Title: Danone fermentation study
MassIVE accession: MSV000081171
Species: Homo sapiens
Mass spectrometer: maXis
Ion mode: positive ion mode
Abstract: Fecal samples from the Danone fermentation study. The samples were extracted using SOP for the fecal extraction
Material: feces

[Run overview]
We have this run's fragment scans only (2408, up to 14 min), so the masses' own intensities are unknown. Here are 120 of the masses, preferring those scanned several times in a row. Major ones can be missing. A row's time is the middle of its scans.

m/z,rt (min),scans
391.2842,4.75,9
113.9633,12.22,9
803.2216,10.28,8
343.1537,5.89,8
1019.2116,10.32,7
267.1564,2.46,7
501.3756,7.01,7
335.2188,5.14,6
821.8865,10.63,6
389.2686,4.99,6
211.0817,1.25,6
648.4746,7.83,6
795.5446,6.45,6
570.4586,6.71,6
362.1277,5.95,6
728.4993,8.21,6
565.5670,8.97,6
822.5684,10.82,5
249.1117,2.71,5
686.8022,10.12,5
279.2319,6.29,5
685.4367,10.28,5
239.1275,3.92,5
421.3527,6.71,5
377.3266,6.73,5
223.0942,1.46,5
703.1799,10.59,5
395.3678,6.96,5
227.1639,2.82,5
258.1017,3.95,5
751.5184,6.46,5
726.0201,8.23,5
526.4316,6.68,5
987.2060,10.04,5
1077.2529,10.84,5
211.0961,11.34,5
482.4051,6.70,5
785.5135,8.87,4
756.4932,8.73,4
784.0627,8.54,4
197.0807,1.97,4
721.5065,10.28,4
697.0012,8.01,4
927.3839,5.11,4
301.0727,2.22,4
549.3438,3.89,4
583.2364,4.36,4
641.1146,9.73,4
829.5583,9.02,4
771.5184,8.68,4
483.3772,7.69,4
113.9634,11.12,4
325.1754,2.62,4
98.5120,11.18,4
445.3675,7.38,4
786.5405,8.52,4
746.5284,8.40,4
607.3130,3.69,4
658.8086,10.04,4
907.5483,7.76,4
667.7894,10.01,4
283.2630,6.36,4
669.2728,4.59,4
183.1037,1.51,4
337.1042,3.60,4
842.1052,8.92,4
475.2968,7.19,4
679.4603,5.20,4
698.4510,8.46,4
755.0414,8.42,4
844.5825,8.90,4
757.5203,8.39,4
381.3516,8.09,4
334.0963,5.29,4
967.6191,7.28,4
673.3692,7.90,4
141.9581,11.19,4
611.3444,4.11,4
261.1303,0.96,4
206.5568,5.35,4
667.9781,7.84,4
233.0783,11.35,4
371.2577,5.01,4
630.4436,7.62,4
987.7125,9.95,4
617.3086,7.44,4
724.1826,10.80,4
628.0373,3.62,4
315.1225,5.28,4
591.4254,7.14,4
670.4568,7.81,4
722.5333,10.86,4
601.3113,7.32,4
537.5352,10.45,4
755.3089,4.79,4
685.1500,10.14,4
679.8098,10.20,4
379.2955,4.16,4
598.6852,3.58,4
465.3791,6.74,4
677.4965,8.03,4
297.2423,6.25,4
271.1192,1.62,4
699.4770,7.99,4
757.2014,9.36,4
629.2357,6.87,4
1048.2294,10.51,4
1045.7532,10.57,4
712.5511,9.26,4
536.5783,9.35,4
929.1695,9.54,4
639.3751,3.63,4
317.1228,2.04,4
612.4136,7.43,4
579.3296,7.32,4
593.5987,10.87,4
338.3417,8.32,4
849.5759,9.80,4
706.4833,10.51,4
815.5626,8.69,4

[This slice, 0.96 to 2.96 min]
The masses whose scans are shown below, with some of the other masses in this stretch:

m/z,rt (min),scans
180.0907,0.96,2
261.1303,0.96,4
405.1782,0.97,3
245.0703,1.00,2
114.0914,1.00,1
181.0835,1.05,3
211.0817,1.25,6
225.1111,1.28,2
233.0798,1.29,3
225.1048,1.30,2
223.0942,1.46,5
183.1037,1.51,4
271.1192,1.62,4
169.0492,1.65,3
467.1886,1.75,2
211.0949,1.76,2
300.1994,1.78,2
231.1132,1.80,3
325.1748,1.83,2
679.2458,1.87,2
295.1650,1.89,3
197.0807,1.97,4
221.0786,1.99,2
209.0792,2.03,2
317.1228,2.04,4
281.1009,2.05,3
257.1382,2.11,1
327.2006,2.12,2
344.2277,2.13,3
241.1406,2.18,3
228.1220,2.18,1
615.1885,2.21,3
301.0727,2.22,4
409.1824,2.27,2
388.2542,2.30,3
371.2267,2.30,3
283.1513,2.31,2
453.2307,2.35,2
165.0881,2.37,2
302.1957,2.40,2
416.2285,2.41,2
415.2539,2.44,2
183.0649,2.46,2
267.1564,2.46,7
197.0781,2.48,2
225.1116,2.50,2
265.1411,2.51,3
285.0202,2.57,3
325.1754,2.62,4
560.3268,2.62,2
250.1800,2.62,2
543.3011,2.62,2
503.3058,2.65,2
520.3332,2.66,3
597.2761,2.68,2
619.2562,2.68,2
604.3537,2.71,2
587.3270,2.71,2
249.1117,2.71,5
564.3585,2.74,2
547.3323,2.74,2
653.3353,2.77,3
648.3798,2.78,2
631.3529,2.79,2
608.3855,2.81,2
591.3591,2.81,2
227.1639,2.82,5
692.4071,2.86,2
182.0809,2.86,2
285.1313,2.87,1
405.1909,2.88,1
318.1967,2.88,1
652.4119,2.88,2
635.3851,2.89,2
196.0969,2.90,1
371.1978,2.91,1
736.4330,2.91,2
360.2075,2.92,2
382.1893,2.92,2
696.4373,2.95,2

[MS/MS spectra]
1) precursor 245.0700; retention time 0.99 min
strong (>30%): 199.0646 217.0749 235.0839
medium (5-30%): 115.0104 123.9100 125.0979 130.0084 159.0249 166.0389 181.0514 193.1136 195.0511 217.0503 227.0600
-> Reads as metal adduct ion. This scan alone may not settle the call. Confidence 0.83.

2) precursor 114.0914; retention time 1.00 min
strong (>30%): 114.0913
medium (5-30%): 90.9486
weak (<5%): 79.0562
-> Composition C6H12NO+; not identified further. This scan alone may not settle the call.

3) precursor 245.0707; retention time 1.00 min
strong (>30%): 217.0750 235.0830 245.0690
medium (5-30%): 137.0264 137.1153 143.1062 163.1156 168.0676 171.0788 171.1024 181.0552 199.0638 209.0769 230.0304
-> Precursor loses CO to 217.0750, CH2O2 + H2O to 181.0552.

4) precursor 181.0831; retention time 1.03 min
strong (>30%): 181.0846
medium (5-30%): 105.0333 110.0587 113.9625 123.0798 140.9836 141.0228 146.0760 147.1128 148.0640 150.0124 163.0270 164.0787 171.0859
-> Composition C8H14NaO3+; not identified further. Another ion of the same compound would help confirm this.

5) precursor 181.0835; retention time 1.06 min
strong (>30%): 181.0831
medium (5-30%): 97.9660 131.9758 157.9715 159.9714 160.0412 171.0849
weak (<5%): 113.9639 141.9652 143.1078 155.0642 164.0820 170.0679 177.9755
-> Reads as inorganic or metal-containing ion. This scan alone may not settle the call. Confidence 0.78.

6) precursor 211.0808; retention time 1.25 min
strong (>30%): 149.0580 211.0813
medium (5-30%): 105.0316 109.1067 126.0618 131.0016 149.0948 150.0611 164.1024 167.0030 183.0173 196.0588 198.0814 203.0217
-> No confident match or formula.

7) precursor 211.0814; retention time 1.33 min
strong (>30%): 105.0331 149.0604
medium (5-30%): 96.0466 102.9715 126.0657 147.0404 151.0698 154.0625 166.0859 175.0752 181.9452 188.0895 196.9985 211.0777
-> Best ion formula, uncertain: C8H11N4O3+. The call may need more than this one scan. Much of the strong signal is not assigned to this ion.

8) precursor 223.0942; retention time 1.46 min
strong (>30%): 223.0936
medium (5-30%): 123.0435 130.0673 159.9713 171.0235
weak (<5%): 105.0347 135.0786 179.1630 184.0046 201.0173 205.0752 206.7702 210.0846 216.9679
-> Best ion formula, uncertain: C10H16NaO4+. This scan alone may not settle the call.

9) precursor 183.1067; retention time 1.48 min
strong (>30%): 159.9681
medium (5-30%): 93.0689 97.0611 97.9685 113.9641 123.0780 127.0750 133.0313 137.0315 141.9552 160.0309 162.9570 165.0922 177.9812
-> Reads as inorganic or metal-containing ion. This scan alone may not settle the call. Confidence 0.73.

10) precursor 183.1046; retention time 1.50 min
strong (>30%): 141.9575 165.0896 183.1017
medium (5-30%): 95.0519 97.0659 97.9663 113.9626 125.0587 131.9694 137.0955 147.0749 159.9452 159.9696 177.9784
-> Unknown.

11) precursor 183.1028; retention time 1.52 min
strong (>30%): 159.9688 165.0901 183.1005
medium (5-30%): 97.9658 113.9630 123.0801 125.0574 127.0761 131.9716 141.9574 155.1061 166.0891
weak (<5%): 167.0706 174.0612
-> Best ion formula, uncertain: C10H15O3+. Confidence 0.75.
Annotated peaks:
m/z 123.0801 C8H11O+ (C2H4O2 lost)
m/z 127.0761 C7H11O2+ (C3H4O lost)
m/z 155.1061 C9H15O2+ (CO lost)
m/z 165.0901 C10H13O2+ (H2O lost)
m/z 167.0706 C9H11O3+ (CH4 lost)
m/z 183.1005 precursor

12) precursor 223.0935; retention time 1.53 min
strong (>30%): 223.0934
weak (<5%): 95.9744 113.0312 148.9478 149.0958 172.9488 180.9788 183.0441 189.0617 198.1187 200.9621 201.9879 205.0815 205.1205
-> Best ion formula, uncertain: C10H16NaO4+. This scan alone may not settle the call.

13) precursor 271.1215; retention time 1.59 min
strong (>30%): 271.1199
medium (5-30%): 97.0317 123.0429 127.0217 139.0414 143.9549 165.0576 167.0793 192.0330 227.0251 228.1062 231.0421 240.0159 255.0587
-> No confident match or formula.

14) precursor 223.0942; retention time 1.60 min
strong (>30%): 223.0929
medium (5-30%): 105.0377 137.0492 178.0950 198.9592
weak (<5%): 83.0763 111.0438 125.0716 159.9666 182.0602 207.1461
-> Best ion formula, uncertain: C10H16NaO4+. This scan alone may not settle the call.

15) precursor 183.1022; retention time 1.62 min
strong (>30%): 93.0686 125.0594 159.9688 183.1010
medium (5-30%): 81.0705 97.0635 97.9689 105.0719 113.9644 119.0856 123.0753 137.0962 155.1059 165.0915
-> Best ion formula, uncertain: C10H15O3+.

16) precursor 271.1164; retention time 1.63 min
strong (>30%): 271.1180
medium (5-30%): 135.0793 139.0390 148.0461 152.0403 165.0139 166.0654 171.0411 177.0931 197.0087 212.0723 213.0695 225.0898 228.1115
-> Precursor loses HNCO to 228.1115. Low-mass fragments fit 139.0390 C7H7O3+.

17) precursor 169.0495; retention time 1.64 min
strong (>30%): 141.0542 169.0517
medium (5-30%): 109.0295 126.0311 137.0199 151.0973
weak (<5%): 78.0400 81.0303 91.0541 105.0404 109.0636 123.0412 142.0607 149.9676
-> Precursor loses CO to 141.0542, C2H4O2 to 109.0295. Tentative formulas, best first: C8H9O4+ 0.61. If right, neutral C8H8O4, [M+H]+. Under C8H9O4+: fragment formulas: 141.0542 C7H9O3+, 91.0541 C7H7+.

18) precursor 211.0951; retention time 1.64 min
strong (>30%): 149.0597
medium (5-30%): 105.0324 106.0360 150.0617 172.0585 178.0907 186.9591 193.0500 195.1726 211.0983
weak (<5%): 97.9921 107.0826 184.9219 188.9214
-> Tentatively 2-(2-Hydroxyethoxy)ethyl benzoate, O=C(OCCOCCO)c1ccccc1 (C11H14O4, [M+H]+). This scan alone may not settle the call. Confidence 0.50.
Possible structures for C11H14O4 [M+H]+ (probability):
2-(2-Hydroxyethoxy)ethyl benzoate, O=C(OCCOCCO)c1ccccc1 (0.50)
something else (0.50)
Annotated peaks:
m/z 105.0324 C7H5O+ (C4H10O3 lost)
m/z 149.0597 C9H9O2+ (C2H6O2 lost)
m/z 211.0983 precursor

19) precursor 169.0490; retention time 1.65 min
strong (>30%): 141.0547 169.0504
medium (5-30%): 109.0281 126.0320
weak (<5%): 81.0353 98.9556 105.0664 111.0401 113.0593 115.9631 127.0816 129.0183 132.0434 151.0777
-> Tentatively 2,6-Dimethoxyquinone, COC1=CC(=O)C=C(OC)C1=O (C8H8O4, [M+H]+). Confidence 0.68. Class: Organooxygen compounds. This scan alone may not settle the call.
Possible structures for C8H8O4 [M+H]+ (probability):
2,6-Dimethoxyquinone, COC1=CC(=O)C=C(OC)C1=O (0.68)
2,5-Dimethoxy-1,4-benzoquinone, COC1=CC(=O)C(OC)=CC1=O (0.07)
3,5-dimethoxycyclohexa-3,5-diene-1,2-dione, COC1=CC(=O)C(=O)C(OC)=C1 (0.03)
4,5-dimethoxycyclohexa-3,5-diene-1,2-dione, COC1=CC(=O)C(=O)C=C1OC (0.03)
something else (0.19)
Annotated peaks:
m/z 109.0281 C6H5O2+ (C2H4O2 lost)
m/z 113.0593 C6H9O2+ (C2O2 lost)
m/z 129.0183 C5H5O4+ (C3H4 lost)
m/z 141.0547 C7H9O3+ (CO lost)
m/z 169.0504 precursor

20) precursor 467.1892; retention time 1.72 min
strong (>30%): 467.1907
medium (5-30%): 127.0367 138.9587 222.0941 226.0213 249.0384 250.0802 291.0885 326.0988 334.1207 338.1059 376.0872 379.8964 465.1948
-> Best ion formula, uncertain: C21H32NaO10+. This scan alone may not settle the call.

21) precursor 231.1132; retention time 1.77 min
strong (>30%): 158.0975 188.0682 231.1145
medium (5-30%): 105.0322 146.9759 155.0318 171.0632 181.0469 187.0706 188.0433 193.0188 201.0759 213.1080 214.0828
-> Best ion formula, uncertain: C13H15N2O2+. Much of the strong signal is not assigned to this ion.

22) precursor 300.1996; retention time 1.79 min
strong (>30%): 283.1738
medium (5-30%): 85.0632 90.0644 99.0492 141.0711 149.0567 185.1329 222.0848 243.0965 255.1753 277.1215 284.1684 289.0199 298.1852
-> Precursor loses NH3 to 283.1738.

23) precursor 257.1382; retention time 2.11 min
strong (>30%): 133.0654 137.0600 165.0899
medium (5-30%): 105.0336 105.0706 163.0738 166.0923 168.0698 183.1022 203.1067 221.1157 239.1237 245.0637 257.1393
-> Composition C13H21O5+; not identified further. Confidence 0.92.
Annotated peaks:
m/z 105.0336 C7H5O+
m/z 105.0706 C8H9+ (C5H12O5 lost)
m/z 133.0654 C9H9O+
m/z 137.0600 C8H9O2+ (C5H12O3 lost)
m/z 165.0899 C10H13O2+ (C3H8O3 lost)
m/z 183.1022 C10H15O3+ (C3H6O2 lost)
m/z 203.1067 C13H15O2+ (3 H2O lost)
m/z 257.1393 precursor

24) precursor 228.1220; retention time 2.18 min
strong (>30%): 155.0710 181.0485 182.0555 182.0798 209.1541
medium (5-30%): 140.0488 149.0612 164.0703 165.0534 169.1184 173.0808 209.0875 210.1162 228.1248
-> Precursor loses C2H6O to 182.0798.

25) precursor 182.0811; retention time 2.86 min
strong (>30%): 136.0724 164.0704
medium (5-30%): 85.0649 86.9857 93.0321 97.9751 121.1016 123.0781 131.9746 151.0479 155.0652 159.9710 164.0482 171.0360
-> C9H12NO3+; most likely C9H11NO3 as [M+H]+. No structure assigned. Confidence 0.84.
Annotated peaks:
m/z 85.0649 C5H9O+ (C4H3NO2 lost)
m/z 164.0704 C9H10NO2+ (H2O lost)

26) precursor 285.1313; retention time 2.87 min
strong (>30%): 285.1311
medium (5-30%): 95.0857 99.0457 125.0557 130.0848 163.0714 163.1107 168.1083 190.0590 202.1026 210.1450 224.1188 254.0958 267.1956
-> Composition C12H22NaO6+; not identified further. Another ion of the same compound would help confirm this.

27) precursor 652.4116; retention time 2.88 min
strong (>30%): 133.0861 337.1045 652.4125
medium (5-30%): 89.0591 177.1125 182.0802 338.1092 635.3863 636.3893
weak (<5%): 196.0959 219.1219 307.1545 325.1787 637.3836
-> Composition C28H62NO15+; not identified further. Confidence 0.98. Class: Organooxygen compounds.
Annotated peaks:
m/z 89.0591 C4H9O2+
m/z 133.0861 C6H13O3+
m/z 177.1125 C8H17O4+
m/z 182.0802 C9H12NO3+
m/z 219.1219 C10H19O5+
m/z 325.1787 C21H25O3+
m/z 635.3863 C28H59O15+ (NH3 lost)
m/z 652.4125 precursor

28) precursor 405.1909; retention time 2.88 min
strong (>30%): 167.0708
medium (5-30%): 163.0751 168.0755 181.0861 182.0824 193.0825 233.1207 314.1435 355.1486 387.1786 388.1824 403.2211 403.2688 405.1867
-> C22H29O7+; most likely C22H28O7 as [M+H]+. No structure assigned. Confidence 0.80.
Annotated peaks:
m/z 163.0751 C10H11O2+
m/z 167.0708 C9H11O3+
m/z 181.0861 C10H13O3+
m/z 387.1786 C22H27O6+ (H2O lost)
m/z 405.1867 precursor

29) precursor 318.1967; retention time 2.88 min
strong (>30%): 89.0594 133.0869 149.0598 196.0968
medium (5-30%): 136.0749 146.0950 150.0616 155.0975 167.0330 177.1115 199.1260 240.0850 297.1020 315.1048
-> Low-mass fragments fit 89.0594 C4H9O2+.

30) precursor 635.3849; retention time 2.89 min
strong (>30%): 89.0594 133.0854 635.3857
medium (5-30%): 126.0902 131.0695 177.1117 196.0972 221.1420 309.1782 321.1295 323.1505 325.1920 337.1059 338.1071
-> Likely HO-PEG14-OH, OCCOCCOCCOCCOCCOCCOCCOCCOCCOCCOCCOCCOCCOCCO (C28H58O15, [M+H]+). Confidence 0.83.
Possible structures for C28H58O15 [M+H]+ (probability):
HO-PEG14-OH, OCCOCCOCCOCCOCCOCCOCCOCCOCCOCCOCCOCCOCCOCCO (0.83)
something else (0.17)
Annotated peaks:
m/z 89.0594 C4H9O2+ (*CCOCCO)
m/z 131.0695 C6H11O3+
m/z 133.0854 C6H13O3+ (*CCOCCOCCO)
m/z 177.1117 C8H17O4+ (*CCOCCOCCOCCO)
m/z 635.3857 precursor

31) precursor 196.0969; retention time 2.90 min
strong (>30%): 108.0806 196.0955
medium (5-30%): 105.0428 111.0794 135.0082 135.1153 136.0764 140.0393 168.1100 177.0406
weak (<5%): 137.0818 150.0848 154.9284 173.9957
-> Best ion formula, uncertain: C10H14NO3+. Confidence 0.88.
Annotated peaks:
m/z 108.0806 C7H10N+ (C3H4O3 lost)
m/z 111.0794 C7H11O+ (C3H3NO2 lost)
m/z 136.0764 C8H10NO+ (C2H4O2 lost)
m/z 196.0955 precursor

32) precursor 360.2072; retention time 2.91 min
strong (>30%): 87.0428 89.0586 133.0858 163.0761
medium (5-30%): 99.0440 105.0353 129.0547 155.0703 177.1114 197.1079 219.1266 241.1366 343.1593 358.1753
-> Low-mass fragments fit 155.0703 C8H11O3+, 133.0858 C6H13O3+, 129.0547 C6H9O3+, 99.0440 C5H7O2+.

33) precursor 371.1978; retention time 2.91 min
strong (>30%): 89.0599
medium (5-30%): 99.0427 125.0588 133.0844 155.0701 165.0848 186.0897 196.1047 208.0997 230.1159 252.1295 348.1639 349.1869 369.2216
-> Low-mass fragments fit 155.0701 C8H11O3+, 89.0599 C4H9O2+.

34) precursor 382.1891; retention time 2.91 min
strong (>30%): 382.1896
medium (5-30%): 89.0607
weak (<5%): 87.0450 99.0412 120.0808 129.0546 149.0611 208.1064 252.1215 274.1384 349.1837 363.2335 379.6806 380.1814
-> Low-mass fragments fit 129.0546 C6H9O3+, 120.0808 C8H10N+.

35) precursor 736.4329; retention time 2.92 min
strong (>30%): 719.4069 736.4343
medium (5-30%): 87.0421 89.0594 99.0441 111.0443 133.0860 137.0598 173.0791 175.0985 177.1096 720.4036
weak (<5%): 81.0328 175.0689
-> Precursor loses NH3 to 719.4069. Low-mass fragments fit 133.0860 C6H13O3+, 111.0443 C6H7O2+, 99.0441 C5H7O2+, 89.0594 C4H9O2+.

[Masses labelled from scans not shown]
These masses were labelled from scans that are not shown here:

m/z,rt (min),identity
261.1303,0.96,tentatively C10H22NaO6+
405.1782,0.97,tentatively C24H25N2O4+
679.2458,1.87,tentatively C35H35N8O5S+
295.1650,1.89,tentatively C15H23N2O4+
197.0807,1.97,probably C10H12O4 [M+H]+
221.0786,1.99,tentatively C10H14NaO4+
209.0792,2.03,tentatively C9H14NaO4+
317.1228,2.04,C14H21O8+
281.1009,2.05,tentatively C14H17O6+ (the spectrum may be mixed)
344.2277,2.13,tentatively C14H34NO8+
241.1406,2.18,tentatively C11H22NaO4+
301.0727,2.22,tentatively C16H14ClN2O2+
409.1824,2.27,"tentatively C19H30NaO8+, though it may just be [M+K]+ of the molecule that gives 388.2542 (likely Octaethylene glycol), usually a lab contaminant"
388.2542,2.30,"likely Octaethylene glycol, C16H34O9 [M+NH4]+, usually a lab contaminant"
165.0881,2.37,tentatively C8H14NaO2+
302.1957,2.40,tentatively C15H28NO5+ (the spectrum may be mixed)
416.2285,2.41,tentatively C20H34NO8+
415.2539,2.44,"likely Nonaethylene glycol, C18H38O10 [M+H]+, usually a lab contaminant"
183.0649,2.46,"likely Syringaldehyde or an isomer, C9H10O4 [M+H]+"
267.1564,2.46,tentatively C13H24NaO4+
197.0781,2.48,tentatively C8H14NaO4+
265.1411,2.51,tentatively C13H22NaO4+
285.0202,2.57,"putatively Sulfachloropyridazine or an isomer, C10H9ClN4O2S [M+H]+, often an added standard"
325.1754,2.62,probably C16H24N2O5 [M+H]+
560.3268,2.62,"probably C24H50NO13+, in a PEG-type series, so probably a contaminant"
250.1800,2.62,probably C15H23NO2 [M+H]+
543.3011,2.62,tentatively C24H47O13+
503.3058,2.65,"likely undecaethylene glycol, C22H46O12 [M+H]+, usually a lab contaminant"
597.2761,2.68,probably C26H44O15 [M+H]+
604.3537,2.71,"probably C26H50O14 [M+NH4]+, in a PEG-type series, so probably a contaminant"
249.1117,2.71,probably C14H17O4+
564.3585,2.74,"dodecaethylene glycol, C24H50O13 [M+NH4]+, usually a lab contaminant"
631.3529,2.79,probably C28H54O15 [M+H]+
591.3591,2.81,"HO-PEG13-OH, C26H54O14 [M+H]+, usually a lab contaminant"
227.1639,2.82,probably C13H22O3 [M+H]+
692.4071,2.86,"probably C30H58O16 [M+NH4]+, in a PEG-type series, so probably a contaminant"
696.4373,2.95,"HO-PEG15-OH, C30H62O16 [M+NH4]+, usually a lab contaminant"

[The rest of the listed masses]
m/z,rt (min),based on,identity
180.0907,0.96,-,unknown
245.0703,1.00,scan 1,probably a metal adduct ion
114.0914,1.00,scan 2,probably C6H12NO+
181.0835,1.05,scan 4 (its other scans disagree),probably C8H14NaO3+
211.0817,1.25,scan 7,tentatively C8H11N4O3+ (the spectrum may be mixed)
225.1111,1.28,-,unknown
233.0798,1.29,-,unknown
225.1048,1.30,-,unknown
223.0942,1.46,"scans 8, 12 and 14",tentatively C10H16NaO4+
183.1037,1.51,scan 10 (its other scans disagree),unknown
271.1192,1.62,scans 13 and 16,unknown
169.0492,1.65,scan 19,"tentatively 2,6-Dimethoxyquinone, C8H8O4 [M+H]+"
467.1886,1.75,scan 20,tentatively C21H32NaO10+
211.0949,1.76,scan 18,"tentatively 2-(2-Hydroxyethoxy)ethyl benzoate, C11H14O4 [M+H]+, usually a lab contaminant"
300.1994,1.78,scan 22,unknown
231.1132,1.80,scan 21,tentatively C13H15N2O2+ (the spectrum may be mixed)
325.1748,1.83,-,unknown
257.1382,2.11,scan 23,C13H21O5+
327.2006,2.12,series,"probably an ethoxylated polymer, one of a series 44.026 Da apart in neutral mass"
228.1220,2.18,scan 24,unknown
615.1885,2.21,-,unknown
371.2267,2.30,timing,"probably [M+H]+ of the molecule that gives 388.2542 (likely Octaethylene glycol), usually a lab contaminant"
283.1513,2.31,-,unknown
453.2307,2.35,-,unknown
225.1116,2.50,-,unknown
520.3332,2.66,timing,"probably [M+NH4]+ of the molecule that gives 503.3058 (likely undecaethylene glycol), usually a lab contaminant"
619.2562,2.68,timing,probably [M+Na]+ of the molecule that gives 597.2761 (C26H44O15)
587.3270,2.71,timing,"probably [M+H]+ of the molecule that gives 604.3537 (C26H50O14), in a PEG-type series, so probably a contaminant"
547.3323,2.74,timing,"probably [M+H]+ of the molecule that gives 564.3585 (dodecaethylene glycol), usually a lab contaminant"
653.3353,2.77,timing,probably [M+Na]+ of the molecule that gives 631.3529 (C28H54O15)
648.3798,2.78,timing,probably [M+NH4]+ of the molecule that gives 631.3529 (C28H54O15)
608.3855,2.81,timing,"probably [M+NH4]+ of the molecule that gives 591.3591 (HO-PEG13-OH), usually a lab contaminant"
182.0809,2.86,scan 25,probably C9H11NO3 [M+H]+
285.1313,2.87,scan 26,probably C12H22NaO6+
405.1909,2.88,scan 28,probably C22H28O7 [M+H]+
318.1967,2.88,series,"probably an ethoxylated polymer, one of a series 44.026 Da apart in neutral mass"
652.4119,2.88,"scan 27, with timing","probably [M+NH4]+ of the molecule that gives 635.3851 (likely HO-PEG14-OH), usually a lab contaminant"
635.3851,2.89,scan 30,"likely HO-PEG14-OH, C28H58O15 [M+H]+, usually a lab contaminant"
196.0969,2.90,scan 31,tentatively C10H14NO3+
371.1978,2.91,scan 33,unknown
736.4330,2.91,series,"probably an ethoxylated polymer, one of a series 44.026 Da apart in neutral mass"
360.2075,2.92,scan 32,unknown
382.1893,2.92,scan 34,unknown

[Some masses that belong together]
- At 2.30 min, 2 masses probably come from one molecule, likely Octaethylene glycol (C16H34O9), usually a lab contaminant: 388.2542 [M+NH4]+ and 371.2267 [M+H]+.
- At 2.65 min, 2 masses probably come from one molecule, likely undecaethylene glycol (C22H46O12), usually a lab contaminant: 503.3058 [M+H]+ and 520.3332 [M+NH4]+.
- At 2.68 min, 2 masses probably come from one molecule, C26H44O15: 597.2761 [M+H]+ and 619.2562 [M+Na]+.
- At 2.71 min, 2 masses probably come from one molecule, C26H50O14, in a PEG-type series, so probably a contaminant: 604.3537 [M+NH4]+ and 587.3270 [M+H]+.
- At 2.74 min, 2 masses probably come from one molecule, dodecaethylene glycol (C24H50O13), usually a lab contaminant: 564.3585 [M+NH4]+ and 547.3323 [M+H]+.
- At 2.79 min, 3 masses probably come from one molecule, C28H54O15: 631.3529 [M+H]+, 653.3353 [M+Na]+ and 648.3798 [M+NH4]+.
- At 2.81 min, 2 masses probably come from one molecule, HO-PEG13-OH (C26H54O14), usually a lab contaminant: 591.3591 [M+H]+ and 608.3855 [M+NH4]+.
- At 2.89 min, 2 masses probably come from one molecule, likely HO-PEG14-OH (C28H58O15), usually a lab contaminant: 635.3851 [M+H]+ and 652.4119 [M+NH4]+.